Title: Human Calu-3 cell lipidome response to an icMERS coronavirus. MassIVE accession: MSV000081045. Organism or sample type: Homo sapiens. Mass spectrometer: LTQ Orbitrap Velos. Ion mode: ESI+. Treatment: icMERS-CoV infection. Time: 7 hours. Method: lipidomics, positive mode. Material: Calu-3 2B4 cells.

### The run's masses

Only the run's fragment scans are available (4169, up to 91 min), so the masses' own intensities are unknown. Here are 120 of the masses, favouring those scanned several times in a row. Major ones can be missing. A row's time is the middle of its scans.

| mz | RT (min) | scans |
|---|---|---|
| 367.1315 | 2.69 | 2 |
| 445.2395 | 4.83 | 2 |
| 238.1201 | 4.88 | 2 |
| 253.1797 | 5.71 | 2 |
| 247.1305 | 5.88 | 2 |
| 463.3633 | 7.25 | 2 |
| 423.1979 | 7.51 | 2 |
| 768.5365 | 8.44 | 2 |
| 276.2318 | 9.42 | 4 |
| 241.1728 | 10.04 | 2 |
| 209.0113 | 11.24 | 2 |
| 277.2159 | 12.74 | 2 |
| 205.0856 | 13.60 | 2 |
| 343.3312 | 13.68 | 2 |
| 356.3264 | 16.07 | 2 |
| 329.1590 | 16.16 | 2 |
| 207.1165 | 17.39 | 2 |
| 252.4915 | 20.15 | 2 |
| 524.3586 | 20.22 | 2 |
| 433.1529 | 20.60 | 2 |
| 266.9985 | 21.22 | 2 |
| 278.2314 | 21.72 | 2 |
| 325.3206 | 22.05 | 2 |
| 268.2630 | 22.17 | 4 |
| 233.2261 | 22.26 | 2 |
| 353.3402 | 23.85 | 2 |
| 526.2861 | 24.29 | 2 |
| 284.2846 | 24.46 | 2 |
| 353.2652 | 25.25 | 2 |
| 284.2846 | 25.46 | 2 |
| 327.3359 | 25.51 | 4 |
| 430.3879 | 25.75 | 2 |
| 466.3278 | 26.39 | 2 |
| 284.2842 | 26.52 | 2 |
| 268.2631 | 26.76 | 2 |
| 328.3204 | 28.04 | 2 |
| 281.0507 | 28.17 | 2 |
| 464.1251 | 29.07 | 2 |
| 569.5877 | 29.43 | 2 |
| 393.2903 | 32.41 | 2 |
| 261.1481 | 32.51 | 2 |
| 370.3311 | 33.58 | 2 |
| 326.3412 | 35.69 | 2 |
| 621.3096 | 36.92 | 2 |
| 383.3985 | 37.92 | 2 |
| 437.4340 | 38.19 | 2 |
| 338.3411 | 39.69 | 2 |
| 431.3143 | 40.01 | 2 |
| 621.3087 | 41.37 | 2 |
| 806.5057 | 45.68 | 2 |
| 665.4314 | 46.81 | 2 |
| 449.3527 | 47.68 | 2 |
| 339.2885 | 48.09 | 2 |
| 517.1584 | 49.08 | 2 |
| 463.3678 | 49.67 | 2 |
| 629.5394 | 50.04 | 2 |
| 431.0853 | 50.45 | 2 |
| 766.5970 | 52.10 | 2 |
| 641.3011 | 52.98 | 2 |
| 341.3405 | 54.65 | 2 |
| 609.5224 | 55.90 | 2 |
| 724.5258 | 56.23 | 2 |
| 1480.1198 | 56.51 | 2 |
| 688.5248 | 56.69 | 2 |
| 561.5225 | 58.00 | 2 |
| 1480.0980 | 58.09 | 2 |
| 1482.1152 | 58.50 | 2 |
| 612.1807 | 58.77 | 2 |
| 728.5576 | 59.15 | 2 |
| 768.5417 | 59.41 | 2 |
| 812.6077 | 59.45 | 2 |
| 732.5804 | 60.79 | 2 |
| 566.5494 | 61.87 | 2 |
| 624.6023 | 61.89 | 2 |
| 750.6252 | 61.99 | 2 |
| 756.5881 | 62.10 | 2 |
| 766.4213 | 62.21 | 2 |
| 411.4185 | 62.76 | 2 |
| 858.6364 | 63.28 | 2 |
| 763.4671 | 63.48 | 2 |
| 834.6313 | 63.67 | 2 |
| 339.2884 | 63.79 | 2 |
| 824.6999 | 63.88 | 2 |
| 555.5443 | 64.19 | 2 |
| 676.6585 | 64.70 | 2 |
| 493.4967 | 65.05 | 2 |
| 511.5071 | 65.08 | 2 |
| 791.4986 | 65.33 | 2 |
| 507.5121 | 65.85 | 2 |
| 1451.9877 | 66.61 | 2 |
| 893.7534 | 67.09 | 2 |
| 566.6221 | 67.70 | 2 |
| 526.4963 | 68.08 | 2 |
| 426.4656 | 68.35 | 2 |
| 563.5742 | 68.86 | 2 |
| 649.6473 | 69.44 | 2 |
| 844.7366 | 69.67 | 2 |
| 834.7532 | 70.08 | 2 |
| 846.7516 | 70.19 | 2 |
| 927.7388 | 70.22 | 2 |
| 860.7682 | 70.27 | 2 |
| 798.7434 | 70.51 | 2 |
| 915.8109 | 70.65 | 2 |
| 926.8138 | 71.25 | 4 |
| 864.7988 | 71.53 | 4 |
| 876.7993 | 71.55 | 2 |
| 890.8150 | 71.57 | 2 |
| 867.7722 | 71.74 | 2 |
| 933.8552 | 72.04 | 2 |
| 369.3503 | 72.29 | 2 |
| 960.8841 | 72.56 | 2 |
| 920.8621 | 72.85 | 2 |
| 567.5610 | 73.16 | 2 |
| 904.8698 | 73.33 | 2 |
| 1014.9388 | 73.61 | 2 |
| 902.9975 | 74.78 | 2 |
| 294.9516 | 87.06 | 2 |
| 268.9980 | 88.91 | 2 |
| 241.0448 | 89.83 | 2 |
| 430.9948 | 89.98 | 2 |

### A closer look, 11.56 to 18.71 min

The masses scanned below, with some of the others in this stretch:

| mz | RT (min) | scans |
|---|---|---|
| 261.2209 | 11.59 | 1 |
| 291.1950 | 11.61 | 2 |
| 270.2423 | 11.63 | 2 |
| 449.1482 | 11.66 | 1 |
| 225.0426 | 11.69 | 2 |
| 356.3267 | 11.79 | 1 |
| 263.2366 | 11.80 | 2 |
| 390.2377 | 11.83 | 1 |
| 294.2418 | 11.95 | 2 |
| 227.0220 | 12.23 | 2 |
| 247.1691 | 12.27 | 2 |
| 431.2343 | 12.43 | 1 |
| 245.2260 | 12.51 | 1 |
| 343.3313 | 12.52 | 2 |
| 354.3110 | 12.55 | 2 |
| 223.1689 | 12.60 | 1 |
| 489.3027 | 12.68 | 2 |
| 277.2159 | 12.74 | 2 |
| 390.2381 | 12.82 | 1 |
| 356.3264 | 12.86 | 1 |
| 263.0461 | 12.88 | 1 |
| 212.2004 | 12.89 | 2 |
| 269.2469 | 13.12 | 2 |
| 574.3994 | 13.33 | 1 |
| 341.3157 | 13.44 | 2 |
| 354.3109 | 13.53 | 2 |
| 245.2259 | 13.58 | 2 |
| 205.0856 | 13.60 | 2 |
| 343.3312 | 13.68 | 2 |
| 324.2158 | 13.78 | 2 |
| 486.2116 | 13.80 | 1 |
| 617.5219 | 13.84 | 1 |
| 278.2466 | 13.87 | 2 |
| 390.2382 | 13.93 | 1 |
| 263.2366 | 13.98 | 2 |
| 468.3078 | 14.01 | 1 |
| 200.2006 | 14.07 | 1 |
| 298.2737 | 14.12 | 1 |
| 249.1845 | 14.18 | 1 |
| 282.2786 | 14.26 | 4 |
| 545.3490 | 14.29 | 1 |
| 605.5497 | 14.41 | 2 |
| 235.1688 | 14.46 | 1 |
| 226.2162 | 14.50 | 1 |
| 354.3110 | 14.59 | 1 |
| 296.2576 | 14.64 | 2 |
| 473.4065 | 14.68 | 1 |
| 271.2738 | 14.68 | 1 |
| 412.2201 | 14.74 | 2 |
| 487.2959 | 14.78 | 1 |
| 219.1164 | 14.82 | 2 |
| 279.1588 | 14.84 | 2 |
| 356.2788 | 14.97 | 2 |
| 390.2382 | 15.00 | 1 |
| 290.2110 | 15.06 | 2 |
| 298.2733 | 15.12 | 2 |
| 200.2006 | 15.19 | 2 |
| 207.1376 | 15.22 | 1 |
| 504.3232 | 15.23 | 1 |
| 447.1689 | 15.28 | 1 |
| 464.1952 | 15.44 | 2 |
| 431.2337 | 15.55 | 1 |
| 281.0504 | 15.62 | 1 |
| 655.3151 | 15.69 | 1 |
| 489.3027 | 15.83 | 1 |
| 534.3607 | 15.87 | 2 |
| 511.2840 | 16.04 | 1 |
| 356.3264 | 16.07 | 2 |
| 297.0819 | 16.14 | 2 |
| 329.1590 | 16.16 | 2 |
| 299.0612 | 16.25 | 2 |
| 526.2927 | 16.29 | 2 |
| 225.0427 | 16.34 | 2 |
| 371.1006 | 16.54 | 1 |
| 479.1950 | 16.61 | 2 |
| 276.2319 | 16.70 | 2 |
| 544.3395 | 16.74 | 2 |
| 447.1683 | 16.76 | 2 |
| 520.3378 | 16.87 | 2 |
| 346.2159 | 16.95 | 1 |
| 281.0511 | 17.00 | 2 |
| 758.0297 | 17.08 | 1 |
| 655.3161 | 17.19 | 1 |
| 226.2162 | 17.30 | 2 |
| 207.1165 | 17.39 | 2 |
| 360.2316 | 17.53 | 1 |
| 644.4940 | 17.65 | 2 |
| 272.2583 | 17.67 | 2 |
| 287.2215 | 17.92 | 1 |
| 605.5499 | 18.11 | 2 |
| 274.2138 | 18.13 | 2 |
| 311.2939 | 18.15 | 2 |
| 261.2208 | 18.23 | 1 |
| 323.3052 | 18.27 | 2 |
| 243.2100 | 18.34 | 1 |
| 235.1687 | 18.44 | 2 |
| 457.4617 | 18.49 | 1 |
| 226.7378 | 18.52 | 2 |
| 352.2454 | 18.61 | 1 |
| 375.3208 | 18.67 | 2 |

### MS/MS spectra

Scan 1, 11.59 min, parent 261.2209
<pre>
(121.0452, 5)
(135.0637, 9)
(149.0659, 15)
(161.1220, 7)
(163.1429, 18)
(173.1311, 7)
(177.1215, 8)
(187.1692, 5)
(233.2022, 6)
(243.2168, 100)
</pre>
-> Tentative composition C18H29O+. This ion alone may not settle the call. Some main peaks are unassigned, so the spectrum may be mixed.

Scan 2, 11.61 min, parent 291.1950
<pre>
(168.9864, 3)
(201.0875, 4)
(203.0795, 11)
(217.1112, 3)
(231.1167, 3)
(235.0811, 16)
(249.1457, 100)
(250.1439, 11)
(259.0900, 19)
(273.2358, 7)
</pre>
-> Ion formula C18H27O3+; adduct and structure open. A better scan would help confirm this. Some main peaks are unassigned, so the spectrum may be mixed.

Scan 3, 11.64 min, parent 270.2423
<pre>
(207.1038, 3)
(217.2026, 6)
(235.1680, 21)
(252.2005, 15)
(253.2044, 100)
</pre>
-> Tentative composition C16H32NO2+.

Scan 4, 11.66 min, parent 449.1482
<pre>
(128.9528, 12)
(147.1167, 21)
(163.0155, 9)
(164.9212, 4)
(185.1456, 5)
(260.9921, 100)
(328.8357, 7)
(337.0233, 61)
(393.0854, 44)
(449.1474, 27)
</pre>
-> Losses from the precursor: C4H8 to 393.0854. By mass alone: 147.1167 C11H15+.

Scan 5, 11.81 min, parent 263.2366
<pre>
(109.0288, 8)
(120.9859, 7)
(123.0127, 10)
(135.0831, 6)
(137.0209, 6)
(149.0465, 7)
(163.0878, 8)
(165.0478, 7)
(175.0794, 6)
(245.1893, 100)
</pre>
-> Ion formula C18H31O+; adduct and structure open. A better scan would help confirm this. Some main peaks are unassigned, so the spectrum may be mixed.

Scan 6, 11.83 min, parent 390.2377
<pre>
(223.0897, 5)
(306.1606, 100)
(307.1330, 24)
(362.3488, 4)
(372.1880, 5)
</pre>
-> Ranked ion formulas (unconfirmed): C21H32N3O4+, score 0.15.

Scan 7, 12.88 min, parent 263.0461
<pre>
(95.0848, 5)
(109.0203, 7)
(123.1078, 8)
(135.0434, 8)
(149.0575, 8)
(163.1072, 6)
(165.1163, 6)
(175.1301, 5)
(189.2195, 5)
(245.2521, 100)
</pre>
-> Not annotated.

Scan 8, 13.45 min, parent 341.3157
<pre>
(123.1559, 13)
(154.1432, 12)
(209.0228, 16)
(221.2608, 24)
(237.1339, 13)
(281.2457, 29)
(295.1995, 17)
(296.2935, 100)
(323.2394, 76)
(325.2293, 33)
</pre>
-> Tentative composition C20H41N2O2+.

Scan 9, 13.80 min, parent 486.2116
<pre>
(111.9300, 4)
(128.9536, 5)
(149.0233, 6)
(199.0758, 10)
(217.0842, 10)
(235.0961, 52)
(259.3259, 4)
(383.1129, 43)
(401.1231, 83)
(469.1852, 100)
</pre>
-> Tentative composition C26H32NO8+. (p = 0.81).
Fragment ions:
  149.0233 C8H5O3+
  199.0758 C13H11O2+
  235.0961 C13H15O4+
  383.1129 C21H19O7+
  401.1231 C21H21O8+
  469.1852 C26H29O8+

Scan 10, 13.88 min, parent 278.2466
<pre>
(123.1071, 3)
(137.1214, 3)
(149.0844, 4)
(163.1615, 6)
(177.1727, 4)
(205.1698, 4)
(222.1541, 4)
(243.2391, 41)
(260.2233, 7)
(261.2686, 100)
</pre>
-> Ion formula C18H32NO+; adduct and structure open. A better scan would help confirm this. Some main peaks are unassigned, so the spectrum may be mixed.

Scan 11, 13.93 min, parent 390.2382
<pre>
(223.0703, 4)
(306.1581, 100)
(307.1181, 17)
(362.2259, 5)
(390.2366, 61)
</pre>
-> Ranked ion formulas (unconfirmed): C21H32N3O4+, score 0.14.

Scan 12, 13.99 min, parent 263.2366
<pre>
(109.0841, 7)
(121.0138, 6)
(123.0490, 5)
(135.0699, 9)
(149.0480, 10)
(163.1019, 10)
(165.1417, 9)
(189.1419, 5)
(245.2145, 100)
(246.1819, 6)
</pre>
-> Ion formula C18H31O+; adduct and structure open. A better scan would help confirm this. Some main peaks are unassigned, so the spectrum may be mixed.

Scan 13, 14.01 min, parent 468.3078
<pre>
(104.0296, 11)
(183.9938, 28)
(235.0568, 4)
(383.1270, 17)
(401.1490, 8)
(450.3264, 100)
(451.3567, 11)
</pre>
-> Tentative composition C22H47NO7P+. A better scan would help confirm this. Some main peaks are unassigned, so the spectrum may be mixed.

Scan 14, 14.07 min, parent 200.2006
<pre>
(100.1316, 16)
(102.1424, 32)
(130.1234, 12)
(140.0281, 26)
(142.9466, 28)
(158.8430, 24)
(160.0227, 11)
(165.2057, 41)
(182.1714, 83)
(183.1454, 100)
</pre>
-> Tentative composition C12H26NO+.

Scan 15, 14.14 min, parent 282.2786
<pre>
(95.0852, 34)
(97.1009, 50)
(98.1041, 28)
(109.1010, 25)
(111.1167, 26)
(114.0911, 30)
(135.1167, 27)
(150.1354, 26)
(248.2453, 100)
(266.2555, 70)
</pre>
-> Ion formula C18H36NO+; adduct and structure open. Some main peaks are unassigned, so the spectrum may be mixed.

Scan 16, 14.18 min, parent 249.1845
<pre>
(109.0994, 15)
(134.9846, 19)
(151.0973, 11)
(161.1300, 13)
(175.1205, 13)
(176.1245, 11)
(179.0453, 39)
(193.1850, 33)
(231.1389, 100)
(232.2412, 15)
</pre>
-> Ion formula C16H25O2+; adduct and structure open. A better scan would help confirm this. Some main peaks are unassigned, so the spectrum may be mixed.

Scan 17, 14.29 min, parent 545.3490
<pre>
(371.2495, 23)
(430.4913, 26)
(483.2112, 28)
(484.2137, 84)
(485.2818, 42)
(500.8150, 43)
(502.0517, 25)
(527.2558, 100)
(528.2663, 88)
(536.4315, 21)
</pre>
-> Tentative composition C31H50N2O4P+. This ion alone may not settle the call. Some main peaks are unassigned, so the spectrum may be mixed.

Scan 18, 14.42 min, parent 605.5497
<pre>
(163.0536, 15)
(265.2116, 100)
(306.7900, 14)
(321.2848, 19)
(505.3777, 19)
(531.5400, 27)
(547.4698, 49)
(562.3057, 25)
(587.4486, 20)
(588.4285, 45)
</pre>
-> Ion formula C39H73O4+; adduct and structure open. A better scan would help confirm this.

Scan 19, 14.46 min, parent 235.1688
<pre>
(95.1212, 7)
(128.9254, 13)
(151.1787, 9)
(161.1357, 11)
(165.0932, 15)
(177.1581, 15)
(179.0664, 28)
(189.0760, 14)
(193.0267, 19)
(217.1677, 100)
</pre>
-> Ion formula C15H23O2+; adduct and structure open. A better scan would help confirm this.

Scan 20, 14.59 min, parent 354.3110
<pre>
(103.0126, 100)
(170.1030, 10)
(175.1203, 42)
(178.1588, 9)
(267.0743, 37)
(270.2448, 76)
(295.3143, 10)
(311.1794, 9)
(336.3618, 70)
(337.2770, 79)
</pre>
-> Reads as siloxane background ion. A better scan would help confirm this. (p = 0.93)

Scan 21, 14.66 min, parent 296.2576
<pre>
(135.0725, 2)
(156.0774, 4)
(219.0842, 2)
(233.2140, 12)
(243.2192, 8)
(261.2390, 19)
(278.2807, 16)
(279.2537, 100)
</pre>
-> Ion formula C18H34NO2+; adduct and structure open. A better scan would help confirm this.

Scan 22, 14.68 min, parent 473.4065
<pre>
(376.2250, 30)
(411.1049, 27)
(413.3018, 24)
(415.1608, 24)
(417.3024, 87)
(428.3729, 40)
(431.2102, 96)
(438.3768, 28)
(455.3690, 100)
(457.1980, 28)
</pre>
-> Tentative composition C28H54N2NaO2+. This ion alone may not settle the call. Some main peaks are unassigned, so the spectrum may be mixed.

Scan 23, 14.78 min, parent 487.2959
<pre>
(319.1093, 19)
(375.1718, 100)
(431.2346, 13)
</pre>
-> [M+H]+ of C29H43O4P; best candidate, uncertain: CC(C)(C)c1cc2c(c(C(C)(C)C)c1)OP(=O)(O)Oc1c(cc(C(C)(C)C)cc1C(C)(C)C)C2. (p = 0.52).
Structure candidates for C29H43O4P [M+H]+, most likely first:
  CC(C)(C)c1cc2c(c(C(C)(C)C)c1)OP(=O)(O)Oc1c(cc(C(C)(C)C)cc1C(C)(C)C)C2, p=0.52
  CC(C)(C)c1ccc2c(C(C)(C)C)c1Cc1c(C(C)(C)C)ccc(c1C(C)(C)C)OP(=O)(O)O2, p=0.04
  COP1(=O)Oc2c(cc(C(C)(C)C)cc2C(C)(C)C)-c2cc(C(C)(C)C)cc(C(C)(C)C)c2O1, p=0.04
  CC(C)(C)c1cc2c(c(C(C)(C)C)c1)Cc1c(cc(C(C)(C)C)cc1C(C)(C)C)OP(=O)(O)O2, p=0.04
  something else, p=0.36
Fragment ions:
  319.1093 C17H20O4P+
  375.1718 C21H28O4P+
  431.2346 C25H36O4P+

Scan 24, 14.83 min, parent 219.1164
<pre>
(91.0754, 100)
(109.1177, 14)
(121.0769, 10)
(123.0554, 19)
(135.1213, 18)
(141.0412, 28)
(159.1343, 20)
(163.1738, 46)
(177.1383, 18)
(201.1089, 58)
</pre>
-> By mass alone: 91.0754 C4H11O2+.

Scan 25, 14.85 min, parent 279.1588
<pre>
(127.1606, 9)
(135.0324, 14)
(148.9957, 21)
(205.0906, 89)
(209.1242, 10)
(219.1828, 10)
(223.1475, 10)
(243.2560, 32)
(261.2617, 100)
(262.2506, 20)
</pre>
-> Ion formula C16H23O4+; adduct and structure open. A better scan would help confirm this. Some main peaks are unassigned, so the spectrum may be mixed.

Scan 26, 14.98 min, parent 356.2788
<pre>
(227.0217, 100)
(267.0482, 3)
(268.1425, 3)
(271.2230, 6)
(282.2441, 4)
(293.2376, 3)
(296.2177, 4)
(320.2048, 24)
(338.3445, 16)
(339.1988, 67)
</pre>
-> Ion formula C20H38NO4+; adduct and structure open. A better scan would help confirm this. Some main peaks are unassigned, so the spectrum may be mixed.

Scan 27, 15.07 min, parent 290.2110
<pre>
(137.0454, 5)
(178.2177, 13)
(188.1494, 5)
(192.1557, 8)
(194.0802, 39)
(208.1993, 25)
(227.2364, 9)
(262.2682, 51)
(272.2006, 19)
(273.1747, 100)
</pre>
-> Tentative composition C18H28NO2+.

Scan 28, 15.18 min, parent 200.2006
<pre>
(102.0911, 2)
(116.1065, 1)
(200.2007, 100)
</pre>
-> Likely formula C12H25NO ([M+H]+, ion C12H26NO+). (p = 0.97).
Structure candidates for C12H25NO [M+H]+, most likely first:
  Dodecanamide, CCCCCCCCCCCC(N)=O, p=0.22
  N,N-Dimethyldecanamide, CCCCCCCCCC(=O)N(C)C, p=0.08
  something else, p=0.70
Fragment ions:
  102.0911 C5H12NO+
  116.1065 C6H14NO+
  200.2007 C12H26NO+ precursor

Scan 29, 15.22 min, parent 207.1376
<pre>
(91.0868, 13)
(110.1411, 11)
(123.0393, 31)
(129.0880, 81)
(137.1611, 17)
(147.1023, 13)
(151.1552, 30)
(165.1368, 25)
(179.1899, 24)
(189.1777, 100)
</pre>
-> Ion formula C13H19O2+; adduct and structure open. A better scan would help confirm this. Some main peaks are unassigned, so the spectrum may be mixed.

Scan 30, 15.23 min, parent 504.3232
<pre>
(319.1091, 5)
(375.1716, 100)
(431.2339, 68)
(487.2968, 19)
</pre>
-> Tentative composition C29H47NO4P+. (p = 0.59).
Structure candidates for C29H43O4P [M+NH4]+, most likely first:
  CC(C)(C)c1cc2c(c(C(C)(C)C)c1)OP(=O)(O)Oc1c(cc(C(C)(C)C)cc1C(C)(C)C)C2, p=0.47
  something else, p=0.53
Fragment ions:
  319.1091 C17H20O4P+
  375.1716 C21H28O4P+
  431.2339 C25H36O4P+
  487.2968 C29H44O4P+

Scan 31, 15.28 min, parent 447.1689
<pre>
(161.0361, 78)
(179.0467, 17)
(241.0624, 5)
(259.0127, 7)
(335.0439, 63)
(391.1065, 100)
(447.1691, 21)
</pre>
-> Losses from the precursor: C4H8 to 391.1065. Ranked ion formulas (unconfirmed): C20H33O7P2+, score 0.40.

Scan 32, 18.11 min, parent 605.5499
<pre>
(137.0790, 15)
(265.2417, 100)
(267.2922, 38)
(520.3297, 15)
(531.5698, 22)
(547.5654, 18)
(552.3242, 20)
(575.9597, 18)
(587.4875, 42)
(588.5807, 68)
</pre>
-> Ion formula C39H73O4+; adduct and structure open. A better scan would help confirm this.

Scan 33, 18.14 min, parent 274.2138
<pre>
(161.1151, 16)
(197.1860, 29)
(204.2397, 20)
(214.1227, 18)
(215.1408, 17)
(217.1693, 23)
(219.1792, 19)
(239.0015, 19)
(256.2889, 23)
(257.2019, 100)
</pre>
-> Tentative composition C16H29NNaO+. This ion alone may not settle the call.

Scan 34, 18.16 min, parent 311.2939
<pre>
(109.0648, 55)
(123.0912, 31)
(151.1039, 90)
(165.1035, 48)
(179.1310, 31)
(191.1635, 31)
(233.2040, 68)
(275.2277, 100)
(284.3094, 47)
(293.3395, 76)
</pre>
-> Tentative composition C20H39O2+. Some main peaks are unassigned, so the spectrum may be mixed.

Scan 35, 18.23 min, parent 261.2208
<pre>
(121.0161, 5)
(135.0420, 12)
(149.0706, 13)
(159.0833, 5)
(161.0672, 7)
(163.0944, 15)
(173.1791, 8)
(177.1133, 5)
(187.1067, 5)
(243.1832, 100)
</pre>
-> Tentative composition C18H29O+. A better scan would help confirm this. Some main peaks are unassigned, so the spectrum may be mixed.

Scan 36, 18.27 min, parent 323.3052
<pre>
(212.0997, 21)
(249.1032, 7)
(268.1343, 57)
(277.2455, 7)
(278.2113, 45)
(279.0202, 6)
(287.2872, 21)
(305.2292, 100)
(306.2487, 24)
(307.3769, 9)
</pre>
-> Tentative composition C20H39N2O+. A better scan would help confirm this. Some main peaks are unassigned, so the spectrum may be mixed.

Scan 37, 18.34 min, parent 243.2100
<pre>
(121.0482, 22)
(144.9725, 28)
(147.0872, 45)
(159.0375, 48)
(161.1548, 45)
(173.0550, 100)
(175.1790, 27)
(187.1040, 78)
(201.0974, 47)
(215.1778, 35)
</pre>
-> Tentative composition C18H27+. This ion alone may not settle the call. Some main peaks are unassigned, so the spectrum may be mixed.

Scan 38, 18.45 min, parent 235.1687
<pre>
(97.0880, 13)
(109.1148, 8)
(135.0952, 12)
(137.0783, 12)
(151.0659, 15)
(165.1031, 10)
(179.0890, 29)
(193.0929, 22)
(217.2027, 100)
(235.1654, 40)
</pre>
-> Ion formula C15H23O2+; adduct and structure open. A better scan would help confirm this. Some main peaks are unassigned, so the spectrum may be mixed.

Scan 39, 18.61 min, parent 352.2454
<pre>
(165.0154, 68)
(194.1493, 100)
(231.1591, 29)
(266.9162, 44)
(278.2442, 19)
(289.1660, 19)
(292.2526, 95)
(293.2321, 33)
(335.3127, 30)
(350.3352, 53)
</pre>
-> Losses from the precursor: C2H2O3 to 278.2442.

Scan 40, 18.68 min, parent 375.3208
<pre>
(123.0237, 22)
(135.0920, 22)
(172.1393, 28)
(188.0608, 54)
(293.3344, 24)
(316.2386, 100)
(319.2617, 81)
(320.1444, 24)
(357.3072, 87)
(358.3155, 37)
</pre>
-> By mass alone: 135.0920 C8H11N2+.

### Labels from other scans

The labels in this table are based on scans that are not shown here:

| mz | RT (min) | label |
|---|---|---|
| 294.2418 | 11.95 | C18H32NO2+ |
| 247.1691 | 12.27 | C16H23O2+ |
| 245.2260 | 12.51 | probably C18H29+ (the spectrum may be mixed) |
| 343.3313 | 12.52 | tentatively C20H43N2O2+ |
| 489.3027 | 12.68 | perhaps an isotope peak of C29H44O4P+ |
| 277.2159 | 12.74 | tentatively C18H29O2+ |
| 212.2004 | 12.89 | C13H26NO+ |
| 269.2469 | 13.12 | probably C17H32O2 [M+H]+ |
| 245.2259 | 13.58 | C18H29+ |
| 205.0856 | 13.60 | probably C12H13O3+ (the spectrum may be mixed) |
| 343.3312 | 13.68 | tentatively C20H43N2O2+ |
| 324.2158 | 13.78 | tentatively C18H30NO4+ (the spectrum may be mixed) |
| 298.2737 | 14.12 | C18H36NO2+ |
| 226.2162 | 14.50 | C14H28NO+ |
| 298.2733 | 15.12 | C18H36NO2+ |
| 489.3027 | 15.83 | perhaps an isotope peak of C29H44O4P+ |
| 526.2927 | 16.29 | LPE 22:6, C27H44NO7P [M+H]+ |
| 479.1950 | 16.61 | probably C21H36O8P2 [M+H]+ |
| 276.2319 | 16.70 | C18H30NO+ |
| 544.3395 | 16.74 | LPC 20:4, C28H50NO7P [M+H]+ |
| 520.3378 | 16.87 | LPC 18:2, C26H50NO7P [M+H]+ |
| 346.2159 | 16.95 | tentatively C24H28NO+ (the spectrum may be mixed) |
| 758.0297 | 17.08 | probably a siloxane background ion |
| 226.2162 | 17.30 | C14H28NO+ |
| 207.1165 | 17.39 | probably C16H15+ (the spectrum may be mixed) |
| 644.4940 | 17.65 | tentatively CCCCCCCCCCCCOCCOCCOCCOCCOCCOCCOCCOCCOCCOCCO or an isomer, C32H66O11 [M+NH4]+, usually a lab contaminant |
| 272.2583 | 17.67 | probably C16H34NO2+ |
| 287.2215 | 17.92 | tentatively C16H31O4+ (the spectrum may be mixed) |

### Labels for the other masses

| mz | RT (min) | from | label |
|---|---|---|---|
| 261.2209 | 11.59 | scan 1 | tentatively C18H29O+ (the spectrum may be mixed) |
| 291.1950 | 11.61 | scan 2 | probably C18H27O3+ (the spectrum may be mixed) |
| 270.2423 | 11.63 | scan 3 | tentatively C16H32NO2+ |
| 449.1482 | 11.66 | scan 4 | not assigned |
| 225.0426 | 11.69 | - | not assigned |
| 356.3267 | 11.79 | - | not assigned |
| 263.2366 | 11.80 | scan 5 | probably C18H31O+ (the spectrum may be mixed) |
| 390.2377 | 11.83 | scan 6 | not assigned |
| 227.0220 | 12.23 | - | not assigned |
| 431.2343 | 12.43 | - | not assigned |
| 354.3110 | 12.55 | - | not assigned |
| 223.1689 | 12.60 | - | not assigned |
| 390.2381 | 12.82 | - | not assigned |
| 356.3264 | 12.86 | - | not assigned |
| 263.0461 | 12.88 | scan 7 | not assigned |
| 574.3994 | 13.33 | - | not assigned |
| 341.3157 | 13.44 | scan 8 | tentatively C20H41N2O2+ |
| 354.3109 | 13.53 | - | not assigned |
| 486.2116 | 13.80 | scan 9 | tentatively C26H32NO8+ |
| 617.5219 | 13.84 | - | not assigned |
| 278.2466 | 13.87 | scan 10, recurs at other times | probably C18H32NO+ (the spectrum may be mixed) (perhaps background, or a peak's tail) |
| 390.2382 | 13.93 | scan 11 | not assigned |
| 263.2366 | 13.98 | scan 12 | probably C18H31O+ (the spectrum may be mixed) |
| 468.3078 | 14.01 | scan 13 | tentatively C22H47NO7P+ (the spectrum may be mixed) |
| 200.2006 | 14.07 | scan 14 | tentatively C12H26NO+ |
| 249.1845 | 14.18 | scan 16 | probably C16H25O2+ (the spectrum may be mixed) |
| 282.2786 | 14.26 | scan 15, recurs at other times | probably C18H36NO+ (the spectrum may be mixed) (perhaps background, or a peak's tail) |
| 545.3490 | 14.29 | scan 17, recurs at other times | tentatively C31H50N2O4P+ (the spectrum may be mixed) (perhaps background, or a peak's tail) |
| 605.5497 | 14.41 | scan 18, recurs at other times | probably C39H73O4+ (perhaps background, or a peak's tail) |
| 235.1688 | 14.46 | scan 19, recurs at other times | probably C15H23O2+ (perhaps background, or a peak's tail) |
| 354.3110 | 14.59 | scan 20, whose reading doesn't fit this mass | not assigned |
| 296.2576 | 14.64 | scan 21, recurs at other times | probably C18H34NO2+ (perhaps background, or a peak's tail) |
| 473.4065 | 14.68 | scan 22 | tentatively C28H54N2NaO2+ (the spectrum may be mixed) |
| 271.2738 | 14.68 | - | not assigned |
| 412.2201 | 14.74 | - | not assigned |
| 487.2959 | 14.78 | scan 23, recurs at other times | tentatively CC(C)(C)c1cc2c(c(C(C)(C)C)c1)OP(=O)(O)Oc1c(cc(C(C)(C)C)cc1C(C)(C)C)C2, C29H43O4P [M+H]+, usually a lab contaminant (perhaps background, or a peak's tail) |
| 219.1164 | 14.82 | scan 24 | not assigned |
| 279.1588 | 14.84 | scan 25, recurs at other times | probably C16H23O4+ (the spectrum may be mixed) (perhaps background, or a peak's tail) |
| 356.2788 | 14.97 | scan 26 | probably C20H38NO4+ (the spectrum may be mixed) |
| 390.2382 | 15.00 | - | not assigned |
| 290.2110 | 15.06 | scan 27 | tentatively C18H28NO2+ |
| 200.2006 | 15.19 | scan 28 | probably C12H25NO [M+H]+ |
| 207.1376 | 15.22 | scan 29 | probably C13H19O2+ (the spectrum may be mixed) |
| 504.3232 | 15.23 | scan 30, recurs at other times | tentatively C29H47NO4P+ (perhaps background, or a peak's tail) |
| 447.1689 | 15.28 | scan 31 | not assigned |
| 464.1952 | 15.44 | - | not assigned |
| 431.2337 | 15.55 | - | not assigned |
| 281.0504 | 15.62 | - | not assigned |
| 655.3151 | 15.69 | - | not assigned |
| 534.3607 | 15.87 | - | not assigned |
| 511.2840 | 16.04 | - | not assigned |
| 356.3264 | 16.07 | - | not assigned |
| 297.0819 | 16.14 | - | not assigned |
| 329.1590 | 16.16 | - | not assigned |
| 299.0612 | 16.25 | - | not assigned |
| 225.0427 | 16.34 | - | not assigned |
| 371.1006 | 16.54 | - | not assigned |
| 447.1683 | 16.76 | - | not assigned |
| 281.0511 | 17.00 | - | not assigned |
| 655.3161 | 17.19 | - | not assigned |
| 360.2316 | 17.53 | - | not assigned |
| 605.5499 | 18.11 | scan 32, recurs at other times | probably C39H73O4+ (perhaps background, or a peak's tail) |
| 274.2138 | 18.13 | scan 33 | tentatively C16H29NNaO+ |
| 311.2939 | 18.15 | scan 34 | tentatively C20H39O2+ (the spectrum may be mixed) |
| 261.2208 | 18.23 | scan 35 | tentatively C18H29O+ (the spectrum may be mixed) |
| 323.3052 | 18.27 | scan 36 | tentatively C20H39N2O+ (the spectrum may be mixed) |
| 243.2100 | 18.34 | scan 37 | tentatively C18H27+ (the spectrum may be mixed) |
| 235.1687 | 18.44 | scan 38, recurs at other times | probably C15H23O2+ (the spectrum may be mixed) (perhaps background, or a peak's tail) |
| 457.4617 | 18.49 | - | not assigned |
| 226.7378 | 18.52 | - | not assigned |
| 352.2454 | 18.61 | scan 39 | not assigned |
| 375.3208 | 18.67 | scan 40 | not assigned |